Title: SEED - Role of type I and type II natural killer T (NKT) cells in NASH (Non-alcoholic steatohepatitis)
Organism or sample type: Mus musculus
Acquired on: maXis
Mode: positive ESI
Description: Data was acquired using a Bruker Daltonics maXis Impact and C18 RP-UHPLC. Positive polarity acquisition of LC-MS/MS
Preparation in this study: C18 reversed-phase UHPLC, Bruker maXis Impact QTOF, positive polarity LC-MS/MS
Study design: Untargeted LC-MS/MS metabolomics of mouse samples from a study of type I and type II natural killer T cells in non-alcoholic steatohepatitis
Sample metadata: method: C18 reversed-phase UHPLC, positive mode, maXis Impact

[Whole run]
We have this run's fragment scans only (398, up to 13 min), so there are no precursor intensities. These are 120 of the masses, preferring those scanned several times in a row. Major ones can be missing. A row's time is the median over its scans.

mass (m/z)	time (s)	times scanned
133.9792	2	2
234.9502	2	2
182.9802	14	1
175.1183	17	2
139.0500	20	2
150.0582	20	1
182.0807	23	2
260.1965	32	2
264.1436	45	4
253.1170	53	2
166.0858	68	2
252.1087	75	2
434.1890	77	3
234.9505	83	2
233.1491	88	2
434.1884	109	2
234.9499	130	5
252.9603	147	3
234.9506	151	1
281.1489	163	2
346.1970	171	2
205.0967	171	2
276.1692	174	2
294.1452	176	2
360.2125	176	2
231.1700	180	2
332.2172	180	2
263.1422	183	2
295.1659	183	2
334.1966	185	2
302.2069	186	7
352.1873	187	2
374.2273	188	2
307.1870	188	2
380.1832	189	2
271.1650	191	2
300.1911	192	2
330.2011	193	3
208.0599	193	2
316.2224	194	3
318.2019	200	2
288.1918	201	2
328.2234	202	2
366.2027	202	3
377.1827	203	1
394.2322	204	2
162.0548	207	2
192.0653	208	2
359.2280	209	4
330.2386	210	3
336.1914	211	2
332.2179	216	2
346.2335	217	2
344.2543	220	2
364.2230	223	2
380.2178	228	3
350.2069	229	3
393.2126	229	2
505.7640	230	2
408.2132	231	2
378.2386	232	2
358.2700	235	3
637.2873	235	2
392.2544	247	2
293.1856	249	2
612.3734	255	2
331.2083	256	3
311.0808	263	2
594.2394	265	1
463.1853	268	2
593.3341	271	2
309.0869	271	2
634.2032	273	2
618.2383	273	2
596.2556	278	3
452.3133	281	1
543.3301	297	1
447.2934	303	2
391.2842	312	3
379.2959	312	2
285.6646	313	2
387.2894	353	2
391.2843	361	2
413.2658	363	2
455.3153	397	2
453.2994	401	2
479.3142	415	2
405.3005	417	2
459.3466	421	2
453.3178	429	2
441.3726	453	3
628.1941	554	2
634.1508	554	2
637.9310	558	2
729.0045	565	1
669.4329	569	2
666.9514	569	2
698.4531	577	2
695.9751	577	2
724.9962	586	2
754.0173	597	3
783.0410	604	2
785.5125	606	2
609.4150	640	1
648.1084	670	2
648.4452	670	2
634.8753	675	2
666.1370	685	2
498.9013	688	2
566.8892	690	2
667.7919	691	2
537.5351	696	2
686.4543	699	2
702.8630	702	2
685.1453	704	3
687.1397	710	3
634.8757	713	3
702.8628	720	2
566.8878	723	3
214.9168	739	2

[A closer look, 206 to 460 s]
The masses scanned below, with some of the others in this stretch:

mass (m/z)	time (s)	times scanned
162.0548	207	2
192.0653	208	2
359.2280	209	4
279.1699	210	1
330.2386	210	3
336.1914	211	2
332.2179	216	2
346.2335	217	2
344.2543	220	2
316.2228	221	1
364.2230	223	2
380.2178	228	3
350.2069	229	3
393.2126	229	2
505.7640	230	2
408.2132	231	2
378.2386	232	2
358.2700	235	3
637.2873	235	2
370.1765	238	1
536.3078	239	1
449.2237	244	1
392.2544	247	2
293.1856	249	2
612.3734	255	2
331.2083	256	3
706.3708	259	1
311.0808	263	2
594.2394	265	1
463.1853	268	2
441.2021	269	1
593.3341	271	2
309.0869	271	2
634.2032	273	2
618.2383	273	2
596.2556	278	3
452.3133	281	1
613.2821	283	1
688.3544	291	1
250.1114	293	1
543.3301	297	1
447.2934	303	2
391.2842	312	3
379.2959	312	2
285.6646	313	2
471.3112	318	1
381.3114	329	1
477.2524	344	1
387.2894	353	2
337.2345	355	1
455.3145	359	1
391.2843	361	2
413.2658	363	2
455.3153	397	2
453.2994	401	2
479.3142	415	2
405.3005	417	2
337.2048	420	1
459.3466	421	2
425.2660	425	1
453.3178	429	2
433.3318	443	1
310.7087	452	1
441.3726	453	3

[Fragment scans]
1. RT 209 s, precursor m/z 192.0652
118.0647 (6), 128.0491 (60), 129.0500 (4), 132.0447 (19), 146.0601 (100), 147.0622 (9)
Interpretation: Putatively (2-oxo-2,3-dihydro-1H-indol-3-yl)acetic acid (C10H9NO3, [M+H]+): O=C(O)CC1C(=O)Nc2ccccc21 The isomer 2-oxo-1,2,3,4-tetrahydroquinoline-4-carboxylic acid (O=C1CC(C(=O)O)c2ccccc2N1) fits about as well. Class: Organoheterocyclic compounds / Indoles and derivatives.
Peak assignments: 118.0647: C8H8N+ loss of C2H2O3; 128.0491: C9H6N+ loss of CH2O2 + H2O; 132.0447: C8H6NO+ loss of C2H4O2; 146.0601: C9H8NO+ loss of CH2O2

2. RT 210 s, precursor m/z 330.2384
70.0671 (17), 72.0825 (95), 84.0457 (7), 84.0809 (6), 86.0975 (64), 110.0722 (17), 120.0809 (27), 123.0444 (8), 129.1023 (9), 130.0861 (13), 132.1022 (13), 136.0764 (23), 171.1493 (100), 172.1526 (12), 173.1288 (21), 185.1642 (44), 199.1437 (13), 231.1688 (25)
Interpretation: Ion C16H32N3O4+, likely [M+H]+ of C16H31N3O4; structure open.
Peak assignments: 84.0809: C5H10N+; 123.0444: C7H7O2+; 129.1023: C6H13N2O+; 130.0861: C6H12NO2+; 132.1022: C6H14NO2+; 136.0764: C8H10NO+; 171.1493: C9H19N2O+; 173.1288: C8H17N2O2+; 185.1642: C10H21N2O+; 199.1437: C10H19N2O2+

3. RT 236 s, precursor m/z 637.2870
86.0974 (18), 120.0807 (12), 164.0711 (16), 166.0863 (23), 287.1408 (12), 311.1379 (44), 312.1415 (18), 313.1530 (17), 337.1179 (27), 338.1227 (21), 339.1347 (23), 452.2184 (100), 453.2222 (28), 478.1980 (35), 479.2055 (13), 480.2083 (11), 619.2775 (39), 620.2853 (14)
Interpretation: Ion C33H41N4O9+, likely [M+H]+ of C33H40N4O9; structure open.
Peak assignments: 86.0974: C5H12N+; 164.0711: C9H10NO2+; 166.0863: C9H12NO2+; 287.1408: C19H17N3+•; 311.1379: C18H19N2O3+; 313.1530: C15H23NO6+•; 337.1179: C19H17N2O4+; 338.1227: C16H20NO7+; 339.1347: C19H19N2O4+; 452.2184: C25H30N3O5+; 478.1980: C26H28N3O6+; 479.2055: C28H31O7+; 480.2083: C23H32N2O9+•; 619.2775: C33H39N4O8+ loss of H2O; 620.2853: C33H40N4O8+•
Ranked candidates for C33H40N4O9 [M+H]+: CC1=C(CCC(=O)O)C(=Cc2[nH]c(CC3NC(=O)C(C(O)CO)=C3C)c(C)c2CCC(=O)O)N=C1C=C1NC(=O)C(C)=C1CCO (in silico), p=0.06; Cc1c(C=O)[nH]c(Cc2[nH]c3c(c2C)C(=O)C(C(=O)O)C3c2[nH]c(CC3NC(=O)C(CO)C3C)c(C)c2CCC(=O)O)c1CCO (in silico), p=0.04; other, p=0.90

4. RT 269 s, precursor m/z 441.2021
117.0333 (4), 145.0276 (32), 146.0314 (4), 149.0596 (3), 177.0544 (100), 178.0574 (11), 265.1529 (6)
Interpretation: [M+H]+ of C24H28N2O6: Diferuloyl putrescine, COc1cc(C=CC(=O)NCCCCNC(=O)C=Cc2ccc(O)c(OC)c2)ccc1O. Likely class: Cinnamic acids and derivatives.
Peak assignments: 145.0276: C9H5O2+; 177.0544: C10H9O3+ feruloyl acylium
Ranked candidates for C24H28N2O6 [M+H]+: Diferuloyl putrescine, COc1cc(C=CC(=O)NCCCCNC(=O)C=Cc2ccc(O)c(OC)c2)ccc1O, p=0.94; other, p=0.06

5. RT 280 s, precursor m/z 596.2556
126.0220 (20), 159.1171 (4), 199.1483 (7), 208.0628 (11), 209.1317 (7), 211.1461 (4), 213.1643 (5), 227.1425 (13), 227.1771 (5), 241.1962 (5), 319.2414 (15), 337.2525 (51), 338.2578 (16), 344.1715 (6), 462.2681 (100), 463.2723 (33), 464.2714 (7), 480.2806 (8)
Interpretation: Tentatively 3-Sulfocholyltaurine, CC(CCC(=O)NCCS(=O)(=O)O)C1CCC2C3C(O)CC4CC(OS(=O)(=O)O)CCC4(C)C3CC(O)C12C or a related isomer (C26H45NO10S2, [M+H]+). Likely class: Steroids and steroid derivatives.
Peak assignments: 126.0220: C2H8NO3S+; 159.1171: C12H15+; 199.1483: C15H19+; 208.0628: C7H14NO4S+; 209.1317: C16H17+; 213.1643: C16H21+; 227.1425: C16H19O+; 319.2414: C24H31+; 337.2525: C24H33O+; 462.2681: C22H40NO9+
Ranked candidates for C26H45NO10S2 [M+H]+: 3-Sulfocholyltaurine, CC(CCC(=O)NCCS(=O)(=O)O)C1CCC2C3C(O)CC4CC(OS(=O)(=O)O)CCC4(C)C3CC(O)C12C, p=0.40; CC(CCC(=O)NCCS(=O)(=O)O)C1CCC2C3C(OS(=O)(=O)O)CC4CC(O)CCC4(C)C3CC(O)C12C, p=0.13; CC(CCC(=O)NCCS(=O)(=O)O)C1CCC2C3C(OS(=O)(=O)O)C(O)C4CC(O)CCC4(C)C3CCC12C, p=0.06; other, p=0.41

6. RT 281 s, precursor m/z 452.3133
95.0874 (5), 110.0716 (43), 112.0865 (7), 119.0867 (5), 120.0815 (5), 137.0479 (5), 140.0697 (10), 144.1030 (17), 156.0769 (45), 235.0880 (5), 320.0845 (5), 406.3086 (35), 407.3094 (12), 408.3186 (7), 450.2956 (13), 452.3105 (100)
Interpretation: Best ion formula, uncertain: C24H42N3O5+. A better scan would help confirm this.
Peak assignments: 110.0716: C5H8N3+; 112.0865: C5H10N3+; 137.0479: C7H7NO2+•; 140.0697: C7H10NO2+; 156.0769: C6H10N3O2+; 452.3105: C24H42N3O5+ precursor

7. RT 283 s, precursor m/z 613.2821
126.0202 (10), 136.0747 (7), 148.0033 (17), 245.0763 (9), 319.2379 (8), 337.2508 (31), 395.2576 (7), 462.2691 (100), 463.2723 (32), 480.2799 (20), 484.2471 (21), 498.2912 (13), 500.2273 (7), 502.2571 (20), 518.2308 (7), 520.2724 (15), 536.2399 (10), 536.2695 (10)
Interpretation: Appears at about the same time as scan 5, and the two masses fit one molecule, C26H45NO10S2, as [M+H]+ there and [M+NH4]+ here. That would make the ion C26H49N2O10S2+.
Peak assignments: 136.0747: C8H10NO+; 245.0763: C9H13N2O6+; 319.2379: C19H31N2O2+; 337.2508: C16H37N2O3S+; 395.2576: C18H39N2O5S+; 484.2471: C25H40O7S+•; 498.2912: C23H48NO6S2+; 536.2695: C25H46NO7S2+ loss of CH3NO3
Ranked candidates for C26H45NO10S2 [M+NH4]+: 3-Sulfocholyltaurine, CC(CCC(=O)NCCS(=O)(=O)O)C1CCC2C3C(O)CC4CC(OS(=O)(=O)O)CCC4(C)C3CC(O)C12C, p=0.39; CC(CCC(=O)NCCS(=O)(=O)O)C1CCC2C3C(OS(=O)(=O)O)CC4CC(O)CCC4(C)C3CC(O)C12C, p=0.06; other, p=0.55

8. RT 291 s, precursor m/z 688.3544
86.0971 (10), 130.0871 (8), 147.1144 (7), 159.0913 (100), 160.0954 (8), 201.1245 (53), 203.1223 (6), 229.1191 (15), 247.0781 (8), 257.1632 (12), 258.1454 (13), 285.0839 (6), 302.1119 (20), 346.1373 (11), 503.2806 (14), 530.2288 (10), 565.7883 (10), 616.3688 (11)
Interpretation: Low-mass fragments fit 159.0913 C10H11N2+. Often a marker: 159.0913 (tryptophan immonium); isomers are possible. No formula scored well. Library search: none.

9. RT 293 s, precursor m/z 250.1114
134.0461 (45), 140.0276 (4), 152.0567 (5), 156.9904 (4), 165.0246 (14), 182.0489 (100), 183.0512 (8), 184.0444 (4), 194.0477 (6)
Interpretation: Ion C11H16N5S+, likely [M+H]+ of C11H15N5S; structure open. Likely class: Imidazopyrimidines.
Peak assignments: 134.0461: C5H4N5+; 182.0489: C6H8N5S+ loss of C5H8
Ranked candidates for C11H15N5S [M+H]+: N-(3-methylbut-2-enyl)-2-methylsulfanyl-7H-purin-6-amine, CSc1nc(NCC=C(C)C)c2[nH]cnc2n1, p=0.34; other, p=0.66

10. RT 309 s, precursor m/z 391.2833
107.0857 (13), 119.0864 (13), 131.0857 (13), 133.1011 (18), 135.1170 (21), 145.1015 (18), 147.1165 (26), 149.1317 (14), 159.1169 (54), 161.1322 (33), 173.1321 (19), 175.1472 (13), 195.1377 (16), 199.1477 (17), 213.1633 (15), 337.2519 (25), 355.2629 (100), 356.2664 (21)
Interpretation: Ion C24H39O4+, likely [M+H]+ of C24H38O4; structure open. Likely class: Steroids and steroid derivatives.
Peak assignments: 107.0857: C8H11+; 119.0864: C9H11+; 131.0857: C10H11+; 133.1011: C10H13+; 135.1170: C10H15+; 145.1015: C11H13+; 147.1165: C11H15+; 149.1317: C11H17+; 159.1169: C12H15+; 161.1322: C12H17+; 173.1321: C13H17+; 175.1472: C13H19+; 195.1377: C12H19O2+; 199.1477: C15H19+; 213.1633: C16H21+; 337.2519: C24H33O+ loss of 3 H2O; 355.2629: C24H35O2+ loss of 2 H2O
Ranked candidates: CC(CCC(=O)O)C1CCC2C3CC(=O)C4CC(O)CCC4(C)C3CCC12C as [M+H]+, p=0.16; 3beta,7beta-Dihydroxychol-5-en-24-oic Acid, CC(CCC(=O)O)C1CCC2C3C(O)C=C4CC(O)CCC4(C)C3CCC12C as [M+H]+, p=0.06; Muricholic acid, CC(CCC(=O)O)C1CCC2C3C(O)C(O)C4CC(O)CCC4(C)C3CCC12C as [M+H-H2O]+, p=0.04; 12alpha-hydroxy-3-oxo-5beta-cholan-24-oate, CC(CCC(=O)O)C1CCC2C3CCC4CC(=O)CCC4(C)C3CC(O)C12C as [M+H]+, p=0.04; other, p=0.70

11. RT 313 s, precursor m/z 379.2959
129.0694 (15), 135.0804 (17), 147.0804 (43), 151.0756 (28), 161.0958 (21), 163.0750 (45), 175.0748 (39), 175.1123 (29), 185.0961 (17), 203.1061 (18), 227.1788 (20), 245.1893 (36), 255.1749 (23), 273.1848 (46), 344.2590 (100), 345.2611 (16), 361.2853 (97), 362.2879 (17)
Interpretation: Best ion formula, uncertain: C22H39N2O3+.
Peak assignments: 129.0694: C10H9+; 135.0804: C9H11O+; 147.0804: C10H11O+; 151.0756: C9H11O2+; 161.0958: C11H13O+; 163.0750: C10H11O2+; 175.0748: C11H11O2+; 175.1123: C12H15O+; 185.0961: C13H13O+; 203.1061: C13H15O2+; 245.1893: C17H25O+; 344.2590: C22H34NO2+ loss of H2O + NH3; 361.2853: C22H37N2O2+ loss of H2O

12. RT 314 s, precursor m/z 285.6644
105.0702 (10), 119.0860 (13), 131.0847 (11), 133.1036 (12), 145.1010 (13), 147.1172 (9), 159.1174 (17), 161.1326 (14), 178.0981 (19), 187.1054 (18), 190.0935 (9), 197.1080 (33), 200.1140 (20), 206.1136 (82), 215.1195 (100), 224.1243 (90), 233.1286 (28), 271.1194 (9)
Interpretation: No formula scored well. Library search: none.

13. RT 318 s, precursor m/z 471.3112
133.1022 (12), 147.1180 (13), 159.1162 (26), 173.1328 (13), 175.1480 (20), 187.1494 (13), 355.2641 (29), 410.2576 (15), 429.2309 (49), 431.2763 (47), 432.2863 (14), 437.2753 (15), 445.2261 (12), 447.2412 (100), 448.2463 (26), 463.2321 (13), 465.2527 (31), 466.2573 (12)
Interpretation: The ion is C29H43O5+. A better scan would help confirm this. Much of the strong signal is not assigned to this ion.

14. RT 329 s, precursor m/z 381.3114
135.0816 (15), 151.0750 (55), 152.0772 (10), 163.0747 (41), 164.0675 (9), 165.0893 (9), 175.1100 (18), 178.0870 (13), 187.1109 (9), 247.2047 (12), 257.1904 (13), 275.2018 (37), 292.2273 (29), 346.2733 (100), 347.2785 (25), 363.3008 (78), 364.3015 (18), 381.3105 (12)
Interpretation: Best ion formula, uncertain: C22H41N2O3+.
Peak assignments: 151.0750: C9H11O2+; 163.0747: C10H11O2+; 178.0870: C10H12NO2+; 187.1109: C13H15O+; 247.2047: C17H27O+; 292.2273: C18H30NO2+ loss of C4H11NO; 346.2733: C22H36NO2+ loss of H2O + NH3; 363.3008: C22H39N2O2+ loss of H2O; 381.3105: C22H41N2O3+ precursor

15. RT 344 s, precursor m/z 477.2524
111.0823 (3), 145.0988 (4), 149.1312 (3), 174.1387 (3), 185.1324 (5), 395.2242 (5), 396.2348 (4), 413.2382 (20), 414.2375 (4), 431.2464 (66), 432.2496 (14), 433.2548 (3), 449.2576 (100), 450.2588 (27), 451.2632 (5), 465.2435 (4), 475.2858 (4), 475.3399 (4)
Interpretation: Mass differences fit CO to 449.2576, CH2O2 to 431.2464. Tentative formulas, best first: C24H37N4O4S+, score 0.22. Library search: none.

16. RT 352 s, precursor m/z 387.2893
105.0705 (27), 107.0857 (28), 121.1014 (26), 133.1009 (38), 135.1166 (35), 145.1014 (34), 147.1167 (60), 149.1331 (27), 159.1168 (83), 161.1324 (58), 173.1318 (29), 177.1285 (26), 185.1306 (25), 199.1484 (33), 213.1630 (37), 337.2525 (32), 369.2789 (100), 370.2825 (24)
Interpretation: Likely COC(=O)CCC(C)C1CCC2C3C(O)C(O)C4CC(O)CCC4(C)C3CCC12C or a close isomer (C25H42O5, [M+H-2H2O]+). Likely class: Steroids and steroid derivatives.
Peak assignments: 105.0705: C8H9+; 107.0857: C8H11+; 121.1014: C9H13+; 133.1009: C10H13+; 135.1166: C10H15+; 145.1014: C11H13+; 147.1167: C11H15+; 149.1331: C11H17+; 159.1168: C12H15+; 161.1324: C12H17+; 173.1318: C13H17+; 199.1484: C15H19+; 213.1630: C16H21+; 337.2525: C24H33O+; 369.2789: C25H37O2+ loss of H2O
Ranked candidates: COC(=O)CCC(C)C1CCC2C3C(O)C(O)C4CC(O)CCC4(C)C3CCC12C as [M+H-2H2O]+, p=0.23; COC(=O)CCC(C)C1CCC2C3C(O)CC4(O)CC(O)CCC4(C)C3CCC12C as [M+H-2H2O]+, p=0.08; COC(=O)CCC(C)C1CCC2C3CC(=O)C4CC(O)CCC4(C)C3CCC12C as [M+H-H2O]+, p=0.04; other, p=0.65

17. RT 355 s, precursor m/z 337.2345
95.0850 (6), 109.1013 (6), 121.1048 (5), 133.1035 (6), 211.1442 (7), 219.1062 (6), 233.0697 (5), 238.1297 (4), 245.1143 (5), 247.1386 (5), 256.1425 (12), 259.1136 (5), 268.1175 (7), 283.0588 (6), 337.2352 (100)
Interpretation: The ion is C18H34NaO4+. This ion alone may not settle the call.

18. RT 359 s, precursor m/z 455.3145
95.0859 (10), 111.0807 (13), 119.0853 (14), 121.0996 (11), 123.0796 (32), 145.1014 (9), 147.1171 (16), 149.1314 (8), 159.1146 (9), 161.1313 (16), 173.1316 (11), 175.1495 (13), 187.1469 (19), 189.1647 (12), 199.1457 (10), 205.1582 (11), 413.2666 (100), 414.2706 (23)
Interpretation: The ion is C29H43O4+. A better scan would help confirm this.

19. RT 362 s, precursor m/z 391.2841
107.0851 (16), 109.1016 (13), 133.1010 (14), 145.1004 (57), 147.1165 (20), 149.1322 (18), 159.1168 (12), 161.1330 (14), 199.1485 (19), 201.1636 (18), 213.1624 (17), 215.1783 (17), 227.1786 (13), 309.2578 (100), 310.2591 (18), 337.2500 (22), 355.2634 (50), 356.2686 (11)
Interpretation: Putatively 12-Ketolithocholic acid (C24H38O4, [M+H]+): CC(CCC(=O)O)C1CCC2C3CCC4CC(O)CCC4(C)C3CC(=O)C12C. Compound class: Lipids and lipid-like molecules > Steroids and steroid derivatives.
Peak assignments: 107.0851: C8H11+; 109.1016: C8H13+; 133.1010: C10H13+; 145.1004: C11H13+; 147.1165: C11H15+; 149.1322: C11H17+; 159.1168: C12H15+; 161.1330: C12H17+; 199.1485: C15H19+; 201.1636: C15H21+; 227.1786: C17H23+; 309.2578: C23H33+; 355.2634: C24H35O2+ loss of 2 H2O

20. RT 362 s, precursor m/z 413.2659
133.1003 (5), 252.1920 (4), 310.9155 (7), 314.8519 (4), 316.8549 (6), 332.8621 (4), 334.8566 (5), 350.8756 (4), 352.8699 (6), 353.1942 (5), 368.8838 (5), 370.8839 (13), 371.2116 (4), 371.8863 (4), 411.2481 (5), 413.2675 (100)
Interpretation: Elutes with scan 19, and the two masses fit one molecule, C24H38O4, as [M+H]+ there and [M+Na]+ here. That would make the ion C24H38NaO4+.

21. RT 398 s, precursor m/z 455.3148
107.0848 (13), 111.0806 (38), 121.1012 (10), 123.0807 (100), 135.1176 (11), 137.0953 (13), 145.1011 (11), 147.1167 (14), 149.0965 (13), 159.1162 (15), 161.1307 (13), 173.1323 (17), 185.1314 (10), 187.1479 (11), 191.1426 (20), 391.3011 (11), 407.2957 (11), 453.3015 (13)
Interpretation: Ion C29H43O4+, likely [M+H]+ of C29H42O4; structure open.
Peak assignments: 107.0848: C8H11+; 111.0806: C7H11O+; 121.1012: C9H13+; 123.0807: C8H11O+; 135.1176: C10H15+; 137.0953: C9H13O+; 145.1011: C11H13+; 147.1167: C11H15+; 149.0965: C10H13O+; 159.1162: C12H15+; 173.1323: C13H17+; 185.1314: C14H17+; 187.1479: C14H19+; 191.1426: C13H19O+; 407.2957: C28H39O2+ loss of CH4O2

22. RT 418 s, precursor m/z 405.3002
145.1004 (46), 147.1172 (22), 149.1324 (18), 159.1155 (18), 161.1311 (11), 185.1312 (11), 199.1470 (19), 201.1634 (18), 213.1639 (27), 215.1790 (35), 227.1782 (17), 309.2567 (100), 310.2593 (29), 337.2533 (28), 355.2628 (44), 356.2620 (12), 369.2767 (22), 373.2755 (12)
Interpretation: Level 2: methyl (3alpha)-3-hydroxy-12-oxocholan-24-oate | C25H40O4 | [M+H]+ | C12(C)CCC(O)CC1CCC1C2CC(=O)C2(C)C(C(C)CCC(=O)OC)CCC12. Compound class: Lipids and lipid-like molecules > Steroids and steroid derivatives.
Peak assignments: 145.1004: C11H13+; 147.1172: C11H15+; 149.1324: C11H17+; 201.1634: C15H21+; 213.1639: C16H21+; 215.1790: C16H23+; 309.2567: C23H33+; 337.2533: C24H33O+; 355.2628: C24H35O2+

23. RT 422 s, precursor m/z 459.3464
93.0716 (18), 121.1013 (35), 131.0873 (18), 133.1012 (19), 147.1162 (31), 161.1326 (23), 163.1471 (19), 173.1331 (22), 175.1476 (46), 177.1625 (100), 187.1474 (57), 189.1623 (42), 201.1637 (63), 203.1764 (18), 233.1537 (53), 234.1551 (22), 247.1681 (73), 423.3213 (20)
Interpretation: Ion C29H47O4+, likely [M+H]+ of C29H46O4; structure open. Likely class: Prenol lipids.
Peak assignments: 121.1013: C9H13+; 133.1012: C10H13+; 147.1162: C11H15+; 161.1326: C12H17+; 163.1471: C12H19+; 173.1331: C13H17+; 175.1476: C13H19+; 187.1474: C14H19+; 201.1637: C15H21+; 233.1537: C15H21O2+

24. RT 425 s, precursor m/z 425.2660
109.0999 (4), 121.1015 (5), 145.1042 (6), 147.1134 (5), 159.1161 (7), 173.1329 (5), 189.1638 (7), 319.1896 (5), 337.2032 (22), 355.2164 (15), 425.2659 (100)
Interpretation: Best ion formula, uncertain: C25H38NaO4+. A better scan would help confirm this.

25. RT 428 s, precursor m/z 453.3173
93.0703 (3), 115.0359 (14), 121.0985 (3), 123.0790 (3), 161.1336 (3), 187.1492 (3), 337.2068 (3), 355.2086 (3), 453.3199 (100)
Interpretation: Ion C24H46NaO6+, likely [M+Na]+ of C24H46O6; structure open. A better scan would help confirm this.
Peak assignments: 93.0703: C7H9+; 115.0359: C3H8NaO3+; 355.2086: C17H32NaO6+ loss of C7H14; 453.3199: C24H46NaO6+ precursor

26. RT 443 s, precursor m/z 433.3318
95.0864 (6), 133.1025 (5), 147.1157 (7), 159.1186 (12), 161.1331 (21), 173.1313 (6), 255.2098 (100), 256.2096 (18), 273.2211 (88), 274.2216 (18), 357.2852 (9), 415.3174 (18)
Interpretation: Tentative formulas, best first: C27H45O4+, score 0.82. Under C27H45O4+: assigned product ions: 273.2211 C19H29O+, 255.2098 C19H27+, 161.1331 C12H17+, 95.0864 C7H11+. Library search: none.

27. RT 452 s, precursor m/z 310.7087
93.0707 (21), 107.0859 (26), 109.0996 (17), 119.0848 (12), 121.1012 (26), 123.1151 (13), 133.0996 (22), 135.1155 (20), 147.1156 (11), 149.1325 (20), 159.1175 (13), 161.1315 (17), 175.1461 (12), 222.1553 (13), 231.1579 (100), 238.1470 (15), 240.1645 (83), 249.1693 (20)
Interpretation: Low-mass fragments fit 107.0859 C8H11+. No formula scored well. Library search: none.

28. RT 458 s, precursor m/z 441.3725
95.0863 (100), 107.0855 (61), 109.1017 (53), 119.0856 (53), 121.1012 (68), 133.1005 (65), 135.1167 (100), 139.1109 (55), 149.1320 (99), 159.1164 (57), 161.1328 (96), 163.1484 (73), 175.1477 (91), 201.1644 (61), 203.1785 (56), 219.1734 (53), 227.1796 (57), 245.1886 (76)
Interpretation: The ion is C30H49O2+. Likely class: Prenol lipids.
Peak assignments: 95.0863: C7H11+; 107.0855: C8H11+; 109.1017: C8H13+; 119.0856: C9H11+; 121.1012: C9H13+; 133.1005: C10H13+; 135.1167: C10H15+; 139.1109: C9H15O+; 149.1320: C11H17+; 159.1164: C12H15+; 161.1328: C12H17+; 163.1484: C12H19+; 175.1477: C13H19+; 201.1644: C15H21+; 203.1785: C15H23+; 219.1734: C15H23O+; 227.1796: C17H23+

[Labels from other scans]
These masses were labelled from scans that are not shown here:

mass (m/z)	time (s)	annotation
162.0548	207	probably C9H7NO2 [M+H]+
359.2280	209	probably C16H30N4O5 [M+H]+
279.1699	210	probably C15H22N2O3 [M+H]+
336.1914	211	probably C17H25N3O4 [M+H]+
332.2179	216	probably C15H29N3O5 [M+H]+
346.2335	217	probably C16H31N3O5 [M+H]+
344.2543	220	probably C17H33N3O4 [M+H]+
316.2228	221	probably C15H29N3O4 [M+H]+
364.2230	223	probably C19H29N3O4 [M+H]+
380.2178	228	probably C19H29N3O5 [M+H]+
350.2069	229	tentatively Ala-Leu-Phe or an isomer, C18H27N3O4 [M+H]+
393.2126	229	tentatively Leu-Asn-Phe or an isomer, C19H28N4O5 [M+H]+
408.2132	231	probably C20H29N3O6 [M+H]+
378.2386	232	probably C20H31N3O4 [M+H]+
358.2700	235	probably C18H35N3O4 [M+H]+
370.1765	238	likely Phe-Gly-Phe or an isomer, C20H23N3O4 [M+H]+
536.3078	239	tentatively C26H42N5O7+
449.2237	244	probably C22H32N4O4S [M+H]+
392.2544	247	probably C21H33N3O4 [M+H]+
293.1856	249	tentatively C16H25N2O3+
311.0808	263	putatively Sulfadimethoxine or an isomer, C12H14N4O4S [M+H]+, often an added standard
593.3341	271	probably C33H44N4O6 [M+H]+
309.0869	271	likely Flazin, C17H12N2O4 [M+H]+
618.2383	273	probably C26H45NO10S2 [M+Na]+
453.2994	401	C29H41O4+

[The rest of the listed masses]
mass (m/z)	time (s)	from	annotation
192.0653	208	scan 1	putatively (2-oxo-2,3-dihydro-1H-indol-3-yl)acetic acid or an isomer, C10H9NO3 [M+H]+
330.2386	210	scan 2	probably C16H31N3O4 [M+H]+
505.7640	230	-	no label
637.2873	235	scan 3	probably C33H40N4O9 [M+H]+
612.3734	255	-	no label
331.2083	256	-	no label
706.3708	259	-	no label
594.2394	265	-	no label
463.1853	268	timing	probably [M+Na]+ of the molecule that gives 441.2021 (Diferuloyl putrescine)
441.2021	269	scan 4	Diferuloyl putrescine, C24H28N2O6 [M+H]+
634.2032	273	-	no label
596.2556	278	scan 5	tentatively 3-Sulfocholyltaurine or an isomer, C26H45NO10S2 [M+H]+
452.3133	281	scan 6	tentatively C24H42N3O5+
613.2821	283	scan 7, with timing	probably [M+NH4]+ of the molecule that gives 596.2556 (tentatively 3-Sulfocholyltaurine or an isomer)
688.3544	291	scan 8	no label
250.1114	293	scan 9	probably C11H15N5S [M+H]+
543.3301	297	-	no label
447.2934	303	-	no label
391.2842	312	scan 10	probably C24H38O4 [M+H]+
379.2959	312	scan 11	tentatively C22H39N2O3+
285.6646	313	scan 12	no label
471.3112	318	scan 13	probably C29H43O5+ (the spectrum may be mixed)
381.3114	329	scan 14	tentatively C22H41N2O3+
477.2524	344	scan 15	no label
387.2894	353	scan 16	likely COC(=O)CCC(C)C1CCC2C3C(O)C(O)C4CC(O)CCC4(C)C3CCC12C or an isomer, C25H42O5 [M+H-2H2O]+
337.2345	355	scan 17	probably C18H34NaO4+
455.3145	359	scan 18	probably C29H43O4+
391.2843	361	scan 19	putatively 12-Ketolithocholic acid, C24H38O4 [M+H]+
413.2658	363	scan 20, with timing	probably [M+Na]+ of the molecule that gives 391.2843 (putatively 12-Ketolithocholic acid)
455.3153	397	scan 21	probably C29H42O4 [M+H]+
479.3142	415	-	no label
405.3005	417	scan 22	putatively methyl (3alpha)-3-hydroxy-12-oxocholan-24-oate, C25H40O4 [M+H]+
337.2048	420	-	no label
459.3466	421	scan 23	probably C29H46O4 [M+H]+
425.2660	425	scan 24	tentatively C25H38NaO4+
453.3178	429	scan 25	probably C24H46O6 [M+Na]+
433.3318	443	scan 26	no label
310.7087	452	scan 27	no label
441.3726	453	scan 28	C30H49O2+

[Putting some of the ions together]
- At 269 s, 2 masses probably come from one molecule, Diferuloyl putrescine (C24H28N2O6): 441.2021 [M+H]+ and 463.1853 [M+Na]+.
- At 278 s, 2 masses probably come from one molecule, tentatively 3-Sulfocholyltaurine or an isomer (C26H45NO10S2): 596.2556 [M+H]+ and 613.2821 [M+NH4]+.
- At 361 s, 2 masses probably come from one molecule, putatively 12-Ketolithocholic acid (C24H38O4): 391.2843 [M+H]+ and 413.2658 [M+Na]+.